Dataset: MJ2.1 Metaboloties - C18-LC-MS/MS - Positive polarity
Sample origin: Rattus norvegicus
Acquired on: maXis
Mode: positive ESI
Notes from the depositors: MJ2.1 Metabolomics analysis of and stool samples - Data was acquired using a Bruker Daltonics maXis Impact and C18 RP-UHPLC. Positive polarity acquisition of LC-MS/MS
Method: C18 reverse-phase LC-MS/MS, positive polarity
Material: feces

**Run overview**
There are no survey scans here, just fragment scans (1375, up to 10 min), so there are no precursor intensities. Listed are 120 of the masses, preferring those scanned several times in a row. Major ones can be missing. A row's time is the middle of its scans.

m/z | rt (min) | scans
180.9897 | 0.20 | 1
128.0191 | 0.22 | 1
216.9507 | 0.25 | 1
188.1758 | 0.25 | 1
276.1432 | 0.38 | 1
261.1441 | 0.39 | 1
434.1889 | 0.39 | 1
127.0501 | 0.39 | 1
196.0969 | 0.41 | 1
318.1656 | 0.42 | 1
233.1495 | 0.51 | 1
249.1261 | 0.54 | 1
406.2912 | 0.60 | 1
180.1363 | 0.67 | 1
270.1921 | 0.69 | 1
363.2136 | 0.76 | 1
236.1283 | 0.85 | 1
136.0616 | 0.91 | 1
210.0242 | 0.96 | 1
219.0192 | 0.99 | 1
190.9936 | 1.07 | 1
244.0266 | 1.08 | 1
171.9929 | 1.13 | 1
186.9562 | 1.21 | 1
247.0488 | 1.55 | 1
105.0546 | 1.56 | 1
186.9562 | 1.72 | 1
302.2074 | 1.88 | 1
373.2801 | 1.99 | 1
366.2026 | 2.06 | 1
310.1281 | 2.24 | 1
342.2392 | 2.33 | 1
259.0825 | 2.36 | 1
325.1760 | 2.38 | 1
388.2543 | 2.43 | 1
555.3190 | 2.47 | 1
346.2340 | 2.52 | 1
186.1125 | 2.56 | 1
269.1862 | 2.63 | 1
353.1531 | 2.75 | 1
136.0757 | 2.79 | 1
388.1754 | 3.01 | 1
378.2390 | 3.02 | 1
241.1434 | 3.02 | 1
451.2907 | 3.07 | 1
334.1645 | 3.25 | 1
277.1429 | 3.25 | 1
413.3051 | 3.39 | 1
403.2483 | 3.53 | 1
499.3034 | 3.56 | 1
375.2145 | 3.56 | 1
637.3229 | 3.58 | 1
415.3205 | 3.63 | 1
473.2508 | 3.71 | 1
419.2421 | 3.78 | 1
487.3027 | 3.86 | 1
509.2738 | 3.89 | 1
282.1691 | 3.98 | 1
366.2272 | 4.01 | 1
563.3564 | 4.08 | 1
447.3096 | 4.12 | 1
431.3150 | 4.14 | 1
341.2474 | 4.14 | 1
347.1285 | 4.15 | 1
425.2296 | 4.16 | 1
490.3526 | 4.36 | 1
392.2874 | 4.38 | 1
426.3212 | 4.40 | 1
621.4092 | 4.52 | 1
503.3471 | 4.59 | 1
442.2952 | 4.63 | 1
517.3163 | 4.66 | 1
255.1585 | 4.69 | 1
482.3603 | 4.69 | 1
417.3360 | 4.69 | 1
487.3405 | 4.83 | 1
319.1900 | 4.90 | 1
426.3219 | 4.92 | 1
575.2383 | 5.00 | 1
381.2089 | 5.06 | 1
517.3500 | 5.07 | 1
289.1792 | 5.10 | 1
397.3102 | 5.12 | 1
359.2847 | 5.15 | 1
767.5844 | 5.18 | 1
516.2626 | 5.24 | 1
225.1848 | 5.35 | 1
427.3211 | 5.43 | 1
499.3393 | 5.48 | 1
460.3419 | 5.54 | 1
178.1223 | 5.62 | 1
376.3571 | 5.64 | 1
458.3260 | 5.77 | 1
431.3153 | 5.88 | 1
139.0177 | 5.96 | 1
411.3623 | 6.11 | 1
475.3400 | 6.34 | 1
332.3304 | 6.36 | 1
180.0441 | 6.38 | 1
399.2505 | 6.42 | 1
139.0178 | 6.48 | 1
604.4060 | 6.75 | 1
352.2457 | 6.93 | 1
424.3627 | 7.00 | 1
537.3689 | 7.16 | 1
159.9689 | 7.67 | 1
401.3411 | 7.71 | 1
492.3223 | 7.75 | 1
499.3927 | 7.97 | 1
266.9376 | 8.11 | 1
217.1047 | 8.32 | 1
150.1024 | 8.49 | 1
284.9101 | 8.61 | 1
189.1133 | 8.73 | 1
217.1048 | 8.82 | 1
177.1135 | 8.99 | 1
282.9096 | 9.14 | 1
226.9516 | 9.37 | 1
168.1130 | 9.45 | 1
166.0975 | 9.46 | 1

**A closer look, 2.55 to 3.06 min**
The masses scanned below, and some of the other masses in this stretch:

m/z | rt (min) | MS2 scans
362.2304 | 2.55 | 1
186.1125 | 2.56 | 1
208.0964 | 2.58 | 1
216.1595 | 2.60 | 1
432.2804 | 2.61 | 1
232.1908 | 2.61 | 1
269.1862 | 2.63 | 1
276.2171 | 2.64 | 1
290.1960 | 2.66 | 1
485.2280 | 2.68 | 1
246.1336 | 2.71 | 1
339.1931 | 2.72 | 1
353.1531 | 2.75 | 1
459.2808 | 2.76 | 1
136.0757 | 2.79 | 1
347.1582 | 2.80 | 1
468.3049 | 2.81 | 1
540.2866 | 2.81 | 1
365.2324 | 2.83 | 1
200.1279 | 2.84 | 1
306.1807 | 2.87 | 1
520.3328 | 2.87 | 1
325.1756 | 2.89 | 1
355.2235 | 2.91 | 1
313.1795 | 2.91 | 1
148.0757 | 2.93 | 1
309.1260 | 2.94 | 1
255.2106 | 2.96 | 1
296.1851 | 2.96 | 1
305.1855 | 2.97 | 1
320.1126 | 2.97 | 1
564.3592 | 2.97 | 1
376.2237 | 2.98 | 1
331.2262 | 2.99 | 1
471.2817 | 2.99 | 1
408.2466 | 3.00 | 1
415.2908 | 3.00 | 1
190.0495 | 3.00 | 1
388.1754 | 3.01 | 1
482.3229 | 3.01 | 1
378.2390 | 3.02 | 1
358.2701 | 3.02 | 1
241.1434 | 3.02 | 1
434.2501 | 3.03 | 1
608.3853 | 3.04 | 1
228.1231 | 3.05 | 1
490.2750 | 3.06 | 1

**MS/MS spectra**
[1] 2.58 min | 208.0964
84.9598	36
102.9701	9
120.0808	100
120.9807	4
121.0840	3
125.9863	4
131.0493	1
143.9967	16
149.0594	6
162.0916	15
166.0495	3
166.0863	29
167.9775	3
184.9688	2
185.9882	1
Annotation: Assigned product ions: 166.0863 C9H12NO2+, 162.0916 C10H12NO+, 149.0594 C9H9O2+, 120.0808 C8H10N+. Best structure, with high confidence: N-acetylphenylalanine, CC(=O)NC(Cc1ccccc1)C(=O)O (C11H13NO3, [M+H]+).
Possible structures for C11H13NO3 [M+H]+ (probability):
  N-acetylphenylalanine, CC(=O)NC(Cc1ccccc1)C(=O)O (0.93)
  other (0.07)

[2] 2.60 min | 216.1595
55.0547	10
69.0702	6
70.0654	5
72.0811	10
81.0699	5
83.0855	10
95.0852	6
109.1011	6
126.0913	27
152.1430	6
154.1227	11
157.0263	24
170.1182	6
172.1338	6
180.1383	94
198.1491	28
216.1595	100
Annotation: Assigned ions: 198.1491 C11H20NO2+, 180.1383 C11H18NO+, 126.0913 C7H12NO+. Composition C11H22NO3+; not identified further.

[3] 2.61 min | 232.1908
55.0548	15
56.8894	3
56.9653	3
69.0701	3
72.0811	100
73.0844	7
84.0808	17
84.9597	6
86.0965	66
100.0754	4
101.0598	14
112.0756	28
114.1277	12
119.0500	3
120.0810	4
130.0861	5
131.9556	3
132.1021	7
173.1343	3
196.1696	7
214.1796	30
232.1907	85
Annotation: Fragments: 214.1796 C12H24NO2+, 86.0965 C5H12N+, 72.0811 C4H10N+. Ion C12H26NO3+, likely [M+H]+ of C12H25NO3; structure open.

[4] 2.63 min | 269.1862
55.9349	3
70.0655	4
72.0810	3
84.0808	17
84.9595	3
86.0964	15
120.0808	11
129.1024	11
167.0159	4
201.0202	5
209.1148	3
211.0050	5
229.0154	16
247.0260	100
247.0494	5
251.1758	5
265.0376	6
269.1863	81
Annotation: Low-mass fragments fit 129.1024 C6H13N2O+, 120.0808 C8H10N+, 86.0964 C5H12N+, 84.0808 C5H10N+.

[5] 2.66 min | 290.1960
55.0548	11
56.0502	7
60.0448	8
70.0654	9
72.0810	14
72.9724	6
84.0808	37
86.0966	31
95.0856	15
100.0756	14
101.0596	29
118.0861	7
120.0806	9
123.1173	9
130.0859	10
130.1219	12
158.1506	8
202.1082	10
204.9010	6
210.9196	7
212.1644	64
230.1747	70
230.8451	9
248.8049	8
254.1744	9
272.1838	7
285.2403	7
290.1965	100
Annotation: Fragment formulas: 230.1747 C12H24NO3+, 212.1644 C12H22NO2+, 101.0596 C5H9O2+, 95.0856 C7H11+, 86.0966 C5H12N+, 84.0808 C5H10N+. Composition C14H28NO5+; not identified further.

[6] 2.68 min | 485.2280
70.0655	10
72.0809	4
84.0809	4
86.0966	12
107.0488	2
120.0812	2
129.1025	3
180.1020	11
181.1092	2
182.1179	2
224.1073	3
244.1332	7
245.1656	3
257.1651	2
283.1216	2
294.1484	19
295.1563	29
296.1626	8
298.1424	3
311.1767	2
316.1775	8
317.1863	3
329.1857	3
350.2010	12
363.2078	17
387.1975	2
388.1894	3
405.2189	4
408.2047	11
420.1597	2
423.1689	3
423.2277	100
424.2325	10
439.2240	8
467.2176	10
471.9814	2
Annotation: Level 4: C26H33N2O7+.

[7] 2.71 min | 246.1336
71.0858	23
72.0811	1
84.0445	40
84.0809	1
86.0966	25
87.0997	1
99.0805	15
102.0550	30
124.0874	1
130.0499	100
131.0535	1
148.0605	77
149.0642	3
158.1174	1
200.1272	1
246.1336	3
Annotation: Glu-C6:0, C11H19NO5, [M+H]+, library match (level 2). SMILES CCCCCC(=O)NC(CCC(=O)O)C(=O)O

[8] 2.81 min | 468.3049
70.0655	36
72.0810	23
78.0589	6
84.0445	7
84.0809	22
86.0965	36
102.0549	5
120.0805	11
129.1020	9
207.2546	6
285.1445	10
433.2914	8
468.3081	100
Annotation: Low-mass fragments fit 120.0805 C8H10N+, 86.0965 C5H12N+, 84.0809 C5H10N+, 72.0810 C4H10N+, 70.0655 C4H8N+.

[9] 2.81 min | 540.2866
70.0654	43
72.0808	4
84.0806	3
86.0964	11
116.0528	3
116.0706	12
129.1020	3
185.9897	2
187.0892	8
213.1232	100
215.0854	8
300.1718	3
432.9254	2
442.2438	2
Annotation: Low-mass fragments fit 116.0706 C5H10NO2+, 86.0964 C5H12N+, 70.0654 C4H8N+.

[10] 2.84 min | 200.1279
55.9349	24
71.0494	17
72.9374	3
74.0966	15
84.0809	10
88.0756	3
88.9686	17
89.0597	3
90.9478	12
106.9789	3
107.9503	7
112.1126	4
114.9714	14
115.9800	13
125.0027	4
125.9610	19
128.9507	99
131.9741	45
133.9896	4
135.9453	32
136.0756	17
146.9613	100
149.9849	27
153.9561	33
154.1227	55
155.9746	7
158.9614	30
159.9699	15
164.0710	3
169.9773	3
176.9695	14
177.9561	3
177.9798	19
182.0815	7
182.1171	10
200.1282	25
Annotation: Losses from the precursor: H2O to 182.1171, CH2O2 to 154.1227. Assigned ions: 154.1227 C9H16NO+, 136.0756 C8H10NO+, 74.0966 C4H12N+, 71.0494 C4H7O+. Composition C10H18NO3+; not identified further. Some main peaks are unassigned, so the spectrum may be mixed.

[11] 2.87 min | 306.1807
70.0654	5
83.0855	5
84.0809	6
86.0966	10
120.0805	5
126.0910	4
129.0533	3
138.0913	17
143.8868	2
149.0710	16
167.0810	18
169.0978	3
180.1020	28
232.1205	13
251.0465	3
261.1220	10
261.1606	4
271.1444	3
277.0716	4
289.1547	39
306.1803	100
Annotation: Composition C16H24N3O3+; not identified further.

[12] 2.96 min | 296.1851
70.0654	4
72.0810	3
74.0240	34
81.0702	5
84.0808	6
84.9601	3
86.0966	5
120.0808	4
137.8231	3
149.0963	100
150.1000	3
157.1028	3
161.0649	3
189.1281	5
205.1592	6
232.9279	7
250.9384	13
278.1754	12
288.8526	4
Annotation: Ion C16H26NO4+, likely [M+H]+ of C16H25NO4; structure open.

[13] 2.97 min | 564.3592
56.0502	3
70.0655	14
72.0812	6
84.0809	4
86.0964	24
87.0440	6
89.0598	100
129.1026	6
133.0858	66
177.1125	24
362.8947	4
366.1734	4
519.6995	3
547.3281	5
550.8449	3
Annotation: Fragment formulas: 177.1125 C8H17O4+, 133.0858 C6H13O3+, 89.0598 C4H9O2+, 87.0440 C4H7O2+. Composition C24H54NO13+; not identified further.

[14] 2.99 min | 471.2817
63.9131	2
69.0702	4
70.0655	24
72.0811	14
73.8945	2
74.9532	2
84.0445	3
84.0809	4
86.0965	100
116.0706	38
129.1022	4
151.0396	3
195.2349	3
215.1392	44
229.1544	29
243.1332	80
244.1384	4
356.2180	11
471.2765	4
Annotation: Assigned ions: 243.1332 C11H19N2O4+, 215.1392 C10H19N2O3+, 116.0706 C5H10NO2+, 86.0965 C5H12N+. Ion C22H39N4O7+, likely [M+H]+ of C22H38N4O7; structure open.

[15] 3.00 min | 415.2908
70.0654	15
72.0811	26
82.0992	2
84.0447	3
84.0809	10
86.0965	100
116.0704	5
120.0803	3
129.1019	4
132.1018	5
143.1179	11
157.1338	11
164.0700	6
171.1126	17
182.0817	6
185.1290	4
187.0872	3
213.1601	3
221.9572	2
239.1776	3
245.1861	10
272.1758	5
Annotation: Assigned product ions: 86.0965 C5H12N+, 72.0811 C4H10N+. Ion C20H39N4O5+, likely [M+H]+ of C20H38N4O5; structure open.

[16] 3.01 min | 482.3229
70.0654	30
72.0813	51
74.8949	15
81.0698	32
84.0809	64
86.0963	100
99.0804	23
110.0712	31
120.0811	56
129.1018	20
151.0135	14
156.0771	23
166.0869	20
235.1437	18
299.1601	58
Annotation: Low-mass fragments fit 120.0811 C8H10N+, 86.0963 C5H12N+, 84.0809 C5H10N+, 81.0698 C6H9+, 72.0813 C4H10N+. Candidate ion formulas, none certain: C25H44N3O6+, score 0.22.

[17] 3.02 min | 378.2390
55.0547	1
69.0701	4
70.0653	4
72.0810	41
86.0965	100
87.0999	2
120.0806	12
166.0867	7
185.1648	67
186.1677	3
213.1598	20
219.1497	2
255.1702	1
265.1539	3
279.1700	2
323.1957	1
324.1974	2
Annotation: Fragment formulas: 185.1648 C10H21N2O+, 86.0965 C5H12N+, 72.0810 C4H10N+, 70.0653 C4H8N+. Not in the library, but it fragments like Leucylvaline (CC(C)CC(N)C(=O)NC(C(=O)O)C(C)C) offset by +147.0684 = +C9H9NO. Ion C20H32N3O4+, neutral C20H31N3O4. The scaffold is a hypothesis.

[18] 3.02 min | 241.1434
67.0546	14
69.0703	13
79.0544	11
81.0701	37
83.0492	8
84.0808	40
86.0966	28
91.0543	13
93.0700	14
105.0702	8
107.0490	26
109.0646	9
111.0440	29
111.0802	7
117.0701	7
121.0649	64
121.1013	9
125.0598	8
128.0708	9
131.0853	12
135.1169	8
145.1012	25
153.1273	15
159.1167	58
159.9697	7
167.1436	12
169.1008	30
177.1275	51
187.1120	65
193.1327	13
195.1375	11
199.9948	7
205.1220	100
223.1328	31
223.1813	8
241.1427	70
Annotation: Losses from the precursor: H2O to 223.1328, 2 H2O to 205.1220, 3 H2O to 187.1120, CH2O2 + H2O to 177.1275. Low-mass fragments fit 121.0649 C8H9O+, 111.0440 C6H7O2+, 86.0966 C5H12N+, 84.0808 C5H10N+, 81.0701 C6H9+.

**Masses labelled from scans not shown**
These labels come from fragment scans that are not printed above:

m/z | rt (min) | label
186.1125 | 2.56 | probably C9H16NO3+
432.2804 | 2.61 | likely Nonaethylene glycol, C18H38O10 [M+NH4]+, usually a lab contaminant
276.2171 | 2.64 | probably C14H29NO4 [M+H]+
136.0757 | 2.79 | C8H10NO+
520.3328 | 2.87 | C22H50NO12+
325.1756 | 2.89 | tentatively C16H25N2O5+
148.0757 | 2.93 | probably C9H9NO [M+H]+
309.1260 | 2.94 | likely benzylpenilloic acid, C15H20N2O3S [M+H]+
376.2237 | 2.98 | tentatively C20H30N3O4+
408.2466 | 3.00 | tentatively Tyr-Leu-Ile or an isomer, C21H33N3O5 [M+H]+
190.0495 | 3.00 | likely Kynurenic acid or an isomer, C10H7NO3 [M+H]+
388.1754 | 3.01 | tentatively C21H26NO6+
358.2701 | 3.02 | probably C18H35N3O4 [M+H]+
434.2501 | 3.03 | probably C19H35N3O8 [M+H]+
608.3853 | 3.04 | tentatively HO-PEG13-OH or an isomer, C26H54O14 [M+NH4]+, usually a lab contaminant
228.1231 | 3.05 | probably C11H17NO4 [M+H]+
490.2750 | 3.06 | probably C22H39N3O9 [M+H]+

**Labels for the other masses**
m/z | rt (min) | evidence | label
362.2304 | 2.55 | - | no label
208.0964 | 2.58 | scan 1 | N-acetylphenylalanine, C11H13NO3 [M+H]+
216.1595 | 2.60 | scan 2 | C11H22NO3+
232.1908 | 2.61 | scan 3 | probably C12H25NO3 [M+H]+
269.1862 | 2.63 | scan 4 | no label
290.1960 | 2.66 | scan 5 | C14H28NO5+
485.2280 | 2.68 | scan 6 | C26H33N2O7+
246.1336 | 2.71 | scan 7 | putatively Glu-C6:0, C11H19NO5 [M+H]+
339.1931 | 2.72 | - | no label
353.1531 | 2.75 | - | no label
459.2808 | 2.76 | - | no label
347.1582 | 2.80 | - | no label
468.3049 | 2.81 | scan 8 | no label
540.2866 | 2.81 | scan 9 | no label
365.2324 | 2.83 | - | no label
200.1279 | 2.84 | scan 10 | probably C10H18NO3+ (the spectrum may be mixed)
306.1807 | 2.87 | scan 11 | C16H24N3O3+
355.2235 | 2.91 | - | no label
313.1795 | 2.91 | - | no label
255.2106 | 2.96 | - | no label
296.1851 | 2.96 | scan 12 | probably C16H25NO4 [M+H]+
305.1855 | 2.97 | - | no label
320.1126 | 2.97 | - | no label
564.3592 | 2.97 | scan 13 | C24H54NO13+
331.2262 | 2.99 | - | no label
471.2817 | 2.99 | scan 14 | probably C22H38N4O7 [M+H]+
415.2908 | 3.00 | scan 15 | probably C20H38N4O5 [M+H]+
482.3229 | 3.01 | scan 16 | no label
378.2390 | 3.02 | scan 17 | C20H32N3O4+
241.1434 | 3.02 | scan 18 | no label